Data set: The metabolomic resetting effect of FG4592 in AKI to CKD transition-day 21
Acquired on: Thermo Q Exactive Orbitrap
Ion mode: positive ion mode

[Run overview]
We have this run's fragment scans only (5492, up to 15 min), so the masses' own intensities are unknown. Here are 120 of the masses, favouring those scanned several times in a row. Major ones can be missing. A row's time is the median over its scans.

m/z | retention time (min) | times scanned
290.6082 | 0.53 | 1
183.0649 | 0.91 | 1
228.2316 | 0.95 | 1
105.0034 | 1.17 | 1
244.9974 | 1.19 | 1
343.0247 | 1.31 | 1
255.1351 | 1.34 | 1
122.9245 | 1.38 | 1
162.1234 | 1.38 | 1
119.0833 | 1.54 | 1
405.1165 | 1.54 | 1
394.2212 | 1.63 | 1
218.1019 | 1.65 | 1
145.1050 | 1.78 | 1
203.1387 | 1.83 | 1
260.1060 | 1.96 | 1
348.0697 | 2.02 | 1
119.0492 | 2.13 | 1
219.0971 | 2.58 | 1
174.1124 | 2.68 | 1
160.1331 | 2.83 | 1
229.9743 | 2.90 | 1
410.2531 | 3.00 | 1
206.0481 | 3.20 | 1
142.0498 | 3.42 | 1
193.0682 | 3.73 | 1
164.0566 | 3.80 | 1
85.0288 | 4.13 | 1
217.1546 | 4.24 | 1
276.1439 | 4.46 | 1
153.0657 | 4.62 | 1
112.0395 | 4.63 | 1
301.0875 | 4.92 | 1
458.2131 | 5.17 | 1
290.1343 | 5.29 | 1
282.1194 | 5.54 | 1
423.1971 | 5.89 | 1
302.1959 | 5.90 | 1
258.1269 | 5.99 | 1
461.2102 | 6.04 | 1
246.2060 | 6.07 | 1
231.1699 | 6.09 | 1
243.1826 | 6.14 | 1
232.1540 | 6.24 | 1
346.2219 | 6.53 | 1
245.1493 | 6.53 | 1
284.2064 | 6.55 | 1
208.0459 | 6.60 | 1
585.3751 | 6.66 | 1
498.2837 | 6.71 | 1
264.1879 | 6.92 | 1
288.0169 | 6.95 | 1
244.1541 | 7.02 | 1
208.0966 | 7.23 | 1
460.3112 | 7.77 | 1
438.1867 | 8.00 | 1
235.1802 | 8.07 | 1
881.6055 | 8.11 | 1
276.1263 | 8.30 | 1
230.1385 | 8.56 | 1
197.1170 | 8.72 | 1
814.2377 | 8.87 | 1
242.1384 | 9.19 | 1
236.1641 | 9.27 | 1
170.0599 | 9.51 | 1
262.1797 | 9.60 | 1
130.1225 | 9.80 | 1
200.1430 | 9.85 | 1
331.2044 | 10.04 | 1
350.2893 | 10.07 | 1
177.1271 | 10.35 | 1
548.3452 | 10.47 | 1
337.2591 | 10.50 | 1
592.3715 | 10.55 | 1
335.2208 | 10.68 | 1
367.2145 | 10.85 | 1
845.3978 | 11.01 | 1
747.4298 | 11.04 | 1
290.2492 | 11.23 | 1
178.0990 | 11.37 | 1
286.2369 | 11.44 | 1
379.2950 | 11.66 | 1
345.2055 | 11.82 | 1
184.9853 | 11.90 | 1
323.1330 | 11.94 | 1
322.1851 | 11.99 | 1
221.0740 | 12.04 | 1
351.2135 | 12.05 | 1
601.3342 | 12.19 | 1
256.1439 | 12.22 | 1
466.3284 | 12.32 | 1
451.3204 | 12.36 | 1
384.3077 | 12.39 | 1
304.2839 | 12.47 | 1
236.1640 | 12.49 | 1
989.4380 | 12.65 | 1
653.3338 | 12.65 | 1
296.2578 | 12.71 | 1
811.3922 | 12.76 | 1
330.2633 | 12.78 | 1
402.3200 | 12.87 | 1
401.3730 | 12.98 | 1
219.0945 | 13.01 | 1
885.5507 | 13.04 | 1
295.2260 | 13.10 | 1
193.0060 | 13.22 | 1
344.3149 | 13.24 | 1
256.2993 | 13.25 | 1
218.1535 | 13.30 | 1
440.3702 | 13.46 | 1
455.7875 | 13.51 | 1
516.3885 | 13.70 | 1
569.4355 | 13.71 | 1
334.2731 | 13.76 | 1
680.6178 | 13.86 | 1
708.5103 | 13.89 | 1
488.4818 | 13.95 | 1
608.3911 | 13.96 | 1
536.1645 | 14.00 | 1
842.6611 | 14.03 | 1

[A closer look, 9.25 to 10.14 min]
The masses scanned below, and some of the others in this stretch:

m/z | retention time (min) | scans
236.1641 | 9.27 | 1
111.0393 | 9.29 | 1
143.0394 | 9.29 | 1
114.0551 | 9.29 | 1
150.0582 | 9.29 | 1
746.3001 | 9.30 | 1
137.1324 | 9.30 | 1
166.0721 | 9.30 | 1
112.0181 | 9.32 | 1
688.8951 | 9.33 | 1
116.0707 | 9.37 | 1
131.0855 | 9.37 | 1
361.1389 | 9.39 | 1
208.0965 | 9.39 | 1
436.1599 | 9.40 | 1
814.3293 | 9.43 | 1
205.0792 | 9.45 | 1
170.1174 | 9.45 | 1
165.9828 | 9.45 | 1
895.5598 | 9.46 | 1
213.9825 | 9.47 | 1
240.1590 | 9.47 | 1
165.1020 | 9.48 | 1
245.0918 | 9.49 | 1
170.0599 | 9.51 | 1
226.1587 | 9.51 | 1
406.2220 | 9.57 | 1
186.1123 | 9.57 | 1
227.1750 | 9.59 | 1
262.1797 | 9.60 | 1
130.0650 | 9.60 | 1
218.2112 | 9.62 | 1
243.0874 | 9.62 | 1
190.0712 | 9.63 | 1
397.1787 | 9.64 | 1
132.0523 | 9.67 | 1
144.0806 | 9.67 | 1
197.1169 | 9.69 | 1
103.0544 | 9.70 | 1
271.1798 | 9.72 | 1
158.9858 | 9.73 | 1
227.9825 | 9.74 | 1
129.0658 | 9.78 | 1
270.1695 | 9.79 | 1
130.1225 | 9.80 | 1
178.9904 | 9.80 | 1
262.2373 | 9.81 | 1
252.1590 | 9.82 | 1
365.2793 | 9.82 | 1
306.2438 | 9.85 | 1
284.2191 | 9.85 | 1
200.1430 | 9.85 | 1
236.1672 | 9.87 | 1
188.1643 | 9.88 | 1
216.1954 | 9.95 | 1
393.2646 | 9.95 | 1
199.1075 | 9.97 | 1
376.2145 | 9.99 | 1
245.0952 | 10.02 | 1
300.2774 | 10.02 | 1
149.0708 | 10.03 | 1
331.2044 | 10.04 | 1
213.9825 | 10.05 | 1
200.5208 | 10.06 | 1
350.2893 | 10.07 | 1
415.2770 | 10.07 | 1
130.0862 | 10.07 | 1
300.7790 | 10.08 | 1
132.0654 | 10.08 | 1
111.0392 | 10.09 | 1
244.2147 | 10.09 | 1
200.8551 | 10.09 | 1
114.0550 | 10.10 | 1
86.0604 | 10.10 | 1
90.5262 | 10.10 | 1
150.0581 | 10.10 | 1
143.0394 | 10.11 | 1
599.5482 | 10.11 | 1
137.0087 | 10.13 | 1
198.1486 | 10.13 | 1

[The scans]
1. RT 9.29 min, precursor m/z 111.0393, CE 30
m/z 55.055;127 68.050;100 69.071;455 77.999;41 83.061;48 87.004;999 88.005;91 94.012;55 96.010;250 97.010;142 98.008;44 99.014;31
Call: Not annotated. The spectrum may be mixed.

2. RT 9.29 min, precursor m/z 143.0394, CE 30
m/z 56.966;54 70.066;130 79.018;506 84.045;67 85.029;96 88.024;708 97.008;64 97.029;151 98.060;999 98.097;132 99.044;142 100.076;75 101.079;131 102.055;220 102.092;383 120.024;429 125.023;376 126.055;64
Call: By mass alone: 98.060 C5H8NO+, 84.045 C4H6NO+, 70.066 C4H8N+. The spectrum may be mixed.

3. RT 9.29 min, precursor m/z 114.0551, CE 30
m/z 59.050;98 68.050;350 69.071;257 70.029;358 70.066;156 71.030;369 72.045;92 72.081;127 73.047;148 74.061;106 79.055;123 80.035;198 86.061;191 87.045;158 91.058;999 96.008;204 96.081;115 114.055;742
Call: Ion C5H8NO2+, likely [M+H]+ of C5H7NO2; structure open. The spectrum may be mixed.

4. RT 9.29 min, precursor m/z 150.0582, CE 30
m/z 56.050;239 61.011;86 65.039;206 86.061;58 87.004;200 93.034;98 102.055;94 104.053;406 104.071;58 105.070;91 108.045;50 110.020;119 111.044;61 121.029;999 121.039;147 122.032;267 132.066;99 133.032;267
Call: Losses from the precursor: CH2O2 to 104.053. By mass alone: 104.071 C4H10NO2+, 102.055 C4H8NO2+, 86.061 C4H8NO+. The spectrum may be mixed.

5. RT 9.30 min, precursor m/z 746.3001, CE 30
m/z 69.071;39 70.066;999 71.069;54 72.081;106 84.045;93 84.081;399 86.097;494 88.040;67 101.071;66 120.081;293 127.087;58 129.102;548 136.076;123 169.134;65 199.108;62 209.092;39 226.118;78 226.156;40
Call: By mass alone: 169.134 C9H17N2O+, 136.076 C8H10NO+, 129.102 C6H13N2O+, 127.087 C6H11N2O+, 120.081 C8H10N+, 101.071 C4H9N2O+, 88.040 C3H6NO2+, 86.097 C5H12N+, 84.081 C5H10N+, 84.045 C4H6NO+, 72.081 C4H10N+, 70.066 C4H8N+. Often a marker: 120.081 (phenylalanine immonium), 86.097 (leucine or isoleucine immonium), 84.081 (lysine or pipecolate immonium); isomers are possible. Candidate ion formulas, none certain: C50H40N3O4+, score 0.14. The spectrum may be mixed.

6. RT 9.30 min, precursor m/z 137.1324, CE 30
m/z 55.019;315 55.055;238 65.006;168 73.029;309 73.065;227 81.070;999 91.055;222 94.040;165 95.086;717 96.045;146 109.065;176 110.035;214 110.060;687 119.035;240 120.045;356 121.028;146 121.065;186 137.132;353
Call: Composition C10H17+; not identified further. The spectrum may be mixed.

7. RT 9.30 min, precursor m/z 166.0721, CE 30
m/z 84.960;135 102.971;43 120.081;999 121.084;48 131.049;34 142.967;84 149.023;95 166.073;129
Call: Tentative composition C6H8N5O+. The call may need more than this one scan. Some main peaks are unassigned, so the spectrum may be mixed. The spectrum may be mixed.

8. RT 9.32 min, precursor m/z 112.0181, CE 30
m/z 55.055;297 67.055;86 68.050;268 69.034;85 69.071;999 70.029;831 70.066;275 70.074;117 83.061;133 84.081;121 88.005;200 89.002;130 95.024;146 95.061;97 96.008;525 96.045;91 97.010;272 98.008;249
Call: No annotation. The spectrum may be mixed.

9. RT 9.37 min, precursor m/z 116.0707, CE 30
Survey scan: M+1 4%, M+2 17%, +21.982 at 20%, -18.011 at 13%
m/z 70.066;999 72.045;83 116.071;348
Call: [M+H]+ of C5H9NO2, probably Proline, O=C(O)C1CCCN1. Confidence 0.80.
Possible structures for C5H9NO2 [M+H]+ (probability): Proline, O=C(O)C1CCCN1, p=80% | something else, p=20%
Fragment ions: 70.066 = C4H8N+ pyrrolinium (proline/pyrrolidine immonium) | 72.045 = C3H6NO+ | 116.071 = C5H10NO2+ (precursor)

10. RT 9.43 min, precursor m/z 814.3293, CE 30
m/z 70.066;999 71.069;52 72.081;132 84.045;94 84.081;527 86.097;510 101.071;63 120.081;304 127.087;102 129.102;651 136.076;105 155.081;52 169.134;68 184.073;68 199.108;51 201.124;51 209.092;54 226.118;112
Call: By mass alone: 169.134 C9H17N2O+, 129.102 C6H13N2O+, 127.087 C6H11N2O+, 120.081 C8H10N+, 101.071 C4H9N2O+, 86.097 C5H12N+, 84.081 C5H10N+, 84.045 C4H6NO+, 72.081 C4H10N+, 70.066 C4H8N+. Often a marker: 120.081 (phenylalanine immonium), 84.081 (lysine or pipecolate immonium), 70.066 (proline immonium); isomers are possible. The spectrum may be mixed.

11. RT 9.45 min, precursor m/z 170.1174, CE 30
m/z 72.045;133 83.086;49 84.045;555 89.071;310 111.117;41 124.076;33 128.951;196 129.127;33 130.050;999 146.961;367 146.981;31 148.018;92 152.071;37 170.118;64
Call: Composition C9H16NO2+; not identified further. Some main peaks are unassigned, so the spectrum may be mixed. The spectrum may be mixed.

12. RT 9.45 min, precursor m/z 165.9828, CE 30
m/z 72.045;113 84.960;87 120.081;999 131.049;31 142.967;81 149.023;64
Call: No annotation. The spectrum may be mixed.

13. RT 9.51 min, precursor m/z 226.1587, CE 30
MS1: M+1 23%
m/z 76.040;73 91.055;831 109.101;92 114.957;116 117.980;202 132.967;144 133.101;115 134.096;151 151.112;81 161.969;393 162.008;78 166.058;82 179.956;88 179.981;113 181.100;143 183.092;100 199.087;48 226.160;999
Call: Composition C16H20N+; not identified further.

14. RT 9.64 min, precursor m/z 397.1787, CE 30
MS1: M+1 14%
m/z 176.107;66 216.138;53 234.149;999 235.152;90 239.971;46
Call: Tentative composition C19H29N2O5S+. Confidence 0.81. Class: Carboxylic acids and derivatives.
Fragment ions: 176.107 = C11H14NO+ | 216.138 = C14H18NO+ | 234.149 = C14H20NO2+

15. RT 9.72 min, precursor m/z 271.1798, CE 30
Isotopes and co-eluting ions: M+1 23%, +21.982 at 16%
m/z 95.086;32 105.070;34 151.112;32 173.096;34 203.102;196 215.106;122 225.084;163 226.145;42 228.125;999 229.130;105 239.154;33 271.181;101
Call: Candidate ion formulas, none certain: C17H23N2O+, score 0.45.

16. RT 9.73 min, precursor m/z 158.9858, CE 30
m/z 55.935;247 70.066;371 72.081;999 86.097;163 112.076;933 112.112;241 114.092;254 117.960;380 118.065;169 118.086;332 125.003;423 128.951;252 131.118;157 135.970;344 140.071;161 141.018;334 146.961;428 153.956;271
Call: Unassigned. The spectrum may be mixed.

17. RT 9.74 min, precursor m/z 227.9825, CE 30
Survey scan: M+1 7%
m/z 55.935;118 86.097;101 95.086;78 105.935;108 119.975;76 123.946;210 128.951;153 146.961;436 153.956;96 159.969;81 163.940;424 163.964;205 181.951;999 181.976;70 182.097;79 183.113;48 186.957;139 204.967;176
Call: Reads as inorganic or metal-containing ion. Confidence 0.80.

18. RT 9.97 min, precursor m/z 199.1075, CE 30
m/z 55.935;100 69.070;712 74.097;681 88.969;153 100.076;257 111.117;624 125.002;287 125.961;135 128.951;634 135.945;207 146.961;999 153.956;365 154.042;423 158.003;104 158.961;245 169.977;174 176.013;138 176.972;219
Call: Composition C9H15N2O3+; not identified further. Some main peaks are unassigned, so the spectrum may be mixed. The spectrum may be mixed.

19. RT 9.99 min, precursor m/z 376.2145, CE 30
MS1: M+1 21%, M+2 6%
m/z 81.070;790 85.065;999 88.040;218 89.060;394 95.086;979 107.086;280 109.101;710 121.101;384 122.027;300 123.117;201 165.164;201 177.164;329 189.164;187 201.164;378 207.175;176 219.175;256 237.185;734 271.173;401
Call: Candidate ion formulas, none certain: C18H34NO5S+, score 0.82. The first would be C18H33NO5S as [M+H]+. If C18H34NO5S+: assigned product ions: 271.173 C15H27O2S+, 237.185 C15H25O2+, 219.175 C15H23O+, 207.175 C14H23O+, 201.164 C15H21+, 189.164 C14H21+, 177.164 C13H21+, 165.164 C12H21+, 123.117 C9H15+, 122.027 C3H8NO2S+, 121.101 C9H13+, 109.101 C8H13+, 107.086 C8H11+, 95.086 C7H11+, 88.040 C3H6NO2+, 85.065 C5H9O+, 81.070 C6H9+.

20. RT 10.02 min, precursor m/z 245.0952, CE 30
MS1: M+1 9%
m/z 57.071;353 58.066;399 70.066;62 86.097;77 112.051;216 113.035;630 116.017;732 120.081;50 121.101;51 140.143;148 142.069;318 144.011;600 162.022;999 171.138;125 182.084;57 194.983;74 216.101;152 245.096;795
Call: Tentative composition C10H17N2O3S+. Confidence 0.58.
Fragment ions: 57.071 = C4H9+ | 58.066 = C3H8N+ | 70.066 = C4H8N+ | 86.097 = C5H12N+ | 113.035 = C4H5N2O2+ | 116.017 = C4H6NOS+ | 120.081 = C8H10N+ | 121.101 = C9H13+ | 142.069 = C7H12NS+ | 144.011 = C5H6NO2S+ | 162.022 = C5H8NO3S+ | 245.096 = C10H17N2O3S+ (precursor)

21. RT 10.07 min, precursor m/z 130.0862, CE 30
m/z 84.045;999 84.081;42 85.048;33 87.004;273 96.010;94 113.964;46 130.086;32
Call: Ion C6H12NO2+, likely [M+H]+ of C6H11NO2; structure open. Confidence 0.82. The spectrum may be mixed.
Fragment ions: 84.045 = C4H6NO+ | 84.081 = C5H10N+ | 130.086 = C6H12NO2+ (precursor)

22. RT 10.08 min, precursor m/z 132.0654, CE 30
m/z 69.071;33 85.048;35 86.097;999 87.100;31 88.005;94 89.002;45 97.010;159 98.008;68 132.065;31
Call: Tentative composition C5H10NO3+. May be an in-source fragment. Some main peaks are unassigned, so the spectrum may be mixed. The spectrum may be mixed.

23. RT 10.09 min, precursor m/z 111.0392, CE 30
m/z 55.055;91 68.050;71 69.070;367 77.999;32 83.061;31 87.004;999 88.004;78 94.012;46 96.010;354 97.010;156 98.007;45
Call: No confident match or formula. The spectrum may be mixed.

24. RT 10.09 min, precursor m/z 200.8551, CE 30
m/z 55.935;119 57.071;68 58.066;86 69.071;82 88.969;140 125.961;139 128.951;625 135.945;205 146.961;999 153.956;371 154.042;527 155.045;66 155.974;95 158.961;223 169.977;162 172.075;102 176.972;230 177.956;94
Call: Reads as inorganic or metal-containing ion. Confidence 0.80. The spectrum may be mixed.

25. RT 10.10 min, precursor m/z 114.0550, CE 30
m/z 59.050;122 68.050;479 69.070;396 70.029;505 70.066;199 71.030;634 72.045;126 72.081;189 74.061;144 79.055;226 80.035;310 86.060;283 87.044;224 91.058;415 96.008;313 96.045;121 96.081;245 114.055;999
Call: Ion C5H8NO2+, likely [M+H]+ of C5H7NO2; structure open. The spectrum may be mixed.

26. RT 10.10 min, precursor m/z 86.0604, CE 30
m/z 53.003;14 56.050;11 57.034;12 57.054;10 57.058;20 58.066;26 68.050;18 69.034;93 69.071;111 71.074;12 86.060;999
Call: Losses from the precursor: NH3 to 69.034. By mass alone: 69.034 C4H5O+, 68.050 C4H6N+, 57.034 C3H5O+. The spectrum may be mixed.

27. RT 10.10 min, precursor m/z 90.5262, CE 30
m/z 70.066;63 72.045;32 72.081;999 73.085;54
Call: No confident match or formula. The spectrum may be mixed.

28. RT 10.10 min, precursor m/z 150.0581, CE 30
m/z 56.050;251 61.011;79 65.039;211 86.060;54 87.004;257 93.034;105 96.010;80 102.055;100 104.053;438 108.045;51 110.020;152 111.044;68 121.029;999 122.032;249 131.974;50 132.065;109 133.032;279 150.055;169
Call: Losses from the precursor: CH2O2 to 104.053. By mass alone: 102.055 C4H8NO2+, 86.060 C4H8NO+. The spectrum may be mixed.

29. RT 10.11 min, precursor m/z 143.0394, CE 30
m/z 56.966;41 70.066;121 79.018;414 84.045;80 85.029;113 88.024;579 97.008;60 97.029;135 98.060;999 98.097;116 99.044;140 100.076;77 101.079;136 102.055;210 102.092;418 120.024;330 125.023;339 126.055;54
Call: By mass alone: 98.060 C5H8NO+, 84.045 C4H6NO+, 70.066 C4H8N+. The spectrum may be mixed.

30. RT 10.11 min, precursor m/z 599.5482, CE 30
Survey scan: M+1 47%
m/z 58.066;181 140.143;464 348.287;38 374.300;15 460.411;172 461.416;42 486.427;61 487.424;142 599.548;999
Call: Tentative composition C35H67N8+. Confidence 0.70.
Possible structures for C35H66N8 [M+H]+ (probability): CC(C)(C)CC(C)(C)Nc1nc2nc(n1)N(C1CC(C)(C)NC(C)(C)C1)CCCCCCN2C1CC(C)(C)NC(C)(C)C1, p=16% | Cc1nc(NC2CCCCC2)nc(N(CCCCCCN(C)C2CC(C)(C)NC(C)(C)C2)C2CC(C)(C)NC(C)(C)C2)n1, p=10% | something else, p=74%
Fragment ions: 58.066 = C3H8N+ | 140.143 = C9H18N+ | 348.287 = C18H34N7+ | 487.424 = C27H51N8+ | 599.548 = C35H67N8+ (precursor)

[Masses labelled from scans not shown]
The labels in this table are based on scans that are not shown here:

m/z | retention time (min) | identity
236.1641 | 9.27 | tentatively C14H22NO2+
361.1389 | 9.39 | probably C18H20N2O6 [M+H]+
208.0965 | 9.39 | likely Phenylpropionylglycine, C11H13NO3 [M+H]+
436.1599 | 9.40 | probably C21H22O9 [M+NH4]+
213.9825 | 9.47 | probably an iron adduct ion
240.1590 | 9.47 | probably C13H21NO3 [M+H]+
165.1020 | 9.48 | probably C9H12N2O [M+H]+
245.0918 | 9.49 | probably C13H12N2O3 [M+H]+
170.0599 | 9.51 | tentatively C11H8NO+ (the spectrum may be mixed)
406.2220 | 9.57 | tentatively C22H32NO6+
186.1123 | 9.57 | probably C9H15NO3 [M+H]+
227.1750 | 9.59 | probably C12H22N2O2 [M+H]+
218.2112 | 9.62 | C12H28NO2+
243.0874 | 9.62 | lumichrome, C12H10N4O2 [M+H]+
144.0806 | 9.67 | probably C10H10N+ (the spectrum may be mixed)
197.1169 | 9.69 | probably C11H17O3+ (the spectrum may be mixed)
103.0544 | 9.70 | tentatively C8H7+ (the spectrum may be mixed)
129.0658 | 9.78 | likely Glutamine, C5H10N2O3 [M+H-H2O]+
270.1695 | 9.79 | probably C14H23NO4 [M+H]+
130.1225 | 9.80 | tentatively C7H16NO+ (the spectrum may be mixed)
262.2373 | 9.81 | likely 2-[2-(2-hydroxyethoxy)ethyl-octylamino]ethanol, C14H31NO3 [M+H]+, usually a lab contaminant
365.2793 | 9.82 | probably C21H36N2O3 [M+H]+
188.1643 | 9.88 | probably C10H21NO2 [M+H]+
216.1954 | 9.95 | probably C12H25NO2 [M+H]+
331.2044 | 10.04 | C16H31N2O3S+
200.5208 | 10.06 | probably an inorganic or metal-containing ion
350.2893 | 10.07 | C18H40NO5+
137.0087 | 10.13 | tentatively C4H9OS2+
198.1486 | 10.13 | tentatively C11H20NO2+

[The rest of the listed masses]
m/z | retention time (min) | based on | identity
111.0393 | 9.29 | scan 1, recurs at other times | no label (perhaps background, or a peak's tail)
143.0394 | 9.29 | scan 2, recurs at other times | no label (perhaps background, or a peak's tail)
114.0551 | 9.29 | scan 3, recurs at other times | probably C5H7NO2 [M+H]+ (the spectrum may be mixed) (perhaps background, or a peak's tail)
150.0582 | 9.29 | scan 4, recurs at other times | no label (perhaps background, or a peak's tail)
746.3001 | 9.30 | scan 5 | no label
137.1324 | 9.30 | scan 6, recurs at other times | probably C10H17+ (the spectrum may be mixed) (perhaps background, or a peak's tail)
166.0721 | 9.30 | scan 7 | tentatively C6H8N5O+ (the spectrum may be mixed)
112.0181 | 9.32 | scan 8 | no label
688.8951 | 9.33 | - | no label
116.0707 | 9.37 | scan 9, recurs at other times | likely Proline, C5H9NO2 [M+H]+ (perhaps background, or a peak's tail)
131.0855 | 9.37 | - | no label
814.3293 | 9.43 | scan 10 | no label
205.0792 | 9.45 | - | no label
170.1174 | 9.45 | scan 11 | probably C9H16NO2+ (the spectrum may be mixed)
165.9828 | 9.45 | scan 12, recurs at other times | no label (perhaps background, or a peak's tail)
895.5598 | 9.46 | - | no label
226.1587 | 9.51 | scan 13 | probably C16H20N+
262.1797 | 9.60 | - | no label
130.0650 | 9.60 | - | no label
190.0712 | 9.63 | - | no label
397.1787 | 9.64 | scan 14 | tentatively C19H29N2O5S+
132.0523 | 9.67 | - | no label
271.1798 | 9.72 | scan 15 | no label
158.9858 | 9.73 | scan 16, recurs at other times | no label (perhaps background, or a peak's tail)
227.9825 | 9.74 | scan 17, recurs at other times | probably an inorganic or metal-containing ion (perhaps background, or a peak's tail)
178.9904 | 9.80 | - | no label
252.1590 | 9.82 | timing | probably [M+H-H2O]+ of the molecule that gives 270.1695 (C14H23NO4)
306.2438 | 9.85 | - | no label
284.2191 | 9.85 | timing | probably [M+Na]+ of the molecule that gives 262.2373 (C14H31NO3), usually a lab contaminant
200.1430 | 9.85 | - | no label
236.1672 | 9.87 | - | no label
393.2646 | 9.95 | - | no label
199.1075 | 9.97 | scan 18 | probably C9H15N2O3+ (the spectrum may be mixed)
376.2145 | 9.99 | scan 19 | no label
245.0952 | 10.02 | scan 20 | tentatively C10H17N2O3S+
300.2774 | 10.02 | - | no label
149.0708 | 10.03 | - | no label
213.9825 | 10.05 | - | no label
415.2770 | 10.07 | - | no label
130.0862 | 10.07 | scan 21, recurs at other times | probably C6H11NO2 [M+H]+ (the spectrum may be mixed) (perhaps background, or a peak's tail)
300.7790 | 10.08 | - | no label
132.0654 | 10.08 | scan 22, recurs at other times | tentatively C5H10NO3+ (the spectrum may be mixed) (perhaps background, or a peak's tail)
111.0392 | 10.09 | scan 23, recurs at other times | no label (perhaps background, or a peak's tail)
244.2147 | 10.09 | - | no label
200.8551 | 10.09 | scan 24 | probably an inorganic or metal-containing ion
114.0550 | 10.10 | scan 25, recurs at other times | probably C5H7NO2 [M+H]+ (the spectrum may be mixed) (perhaps background, or a peak's tail)
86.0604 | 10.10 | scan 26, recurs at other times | no label (perhaps background, or a peak's tail)
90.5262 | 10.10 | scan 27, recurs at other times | no label (perhaps background, or a peak's tail)
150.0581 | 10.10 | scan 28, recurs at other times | no label (perhaps background, or a peak's tail)
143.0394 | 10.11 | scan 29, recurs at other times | no label (perhaps background, or a peak's tail)
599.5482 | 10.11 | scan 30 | tentatively C35H67N8+

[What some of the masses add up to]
- At 9.79 min, 2 masses probably come from one molecule, C14H23NO4: 270.1695 [M+H]+ and 252.1590 [M+H-H2O]+.
- At 9.81 min, 2 masses probably come from one molecule, likely 2-[2-(2-hydroxyethoxy)ethyl-octylamino]ethanol (C14H31NO3), usually a lab contaminant: 262.2373 [M+H]+ and 284.2191 [M+Na]+.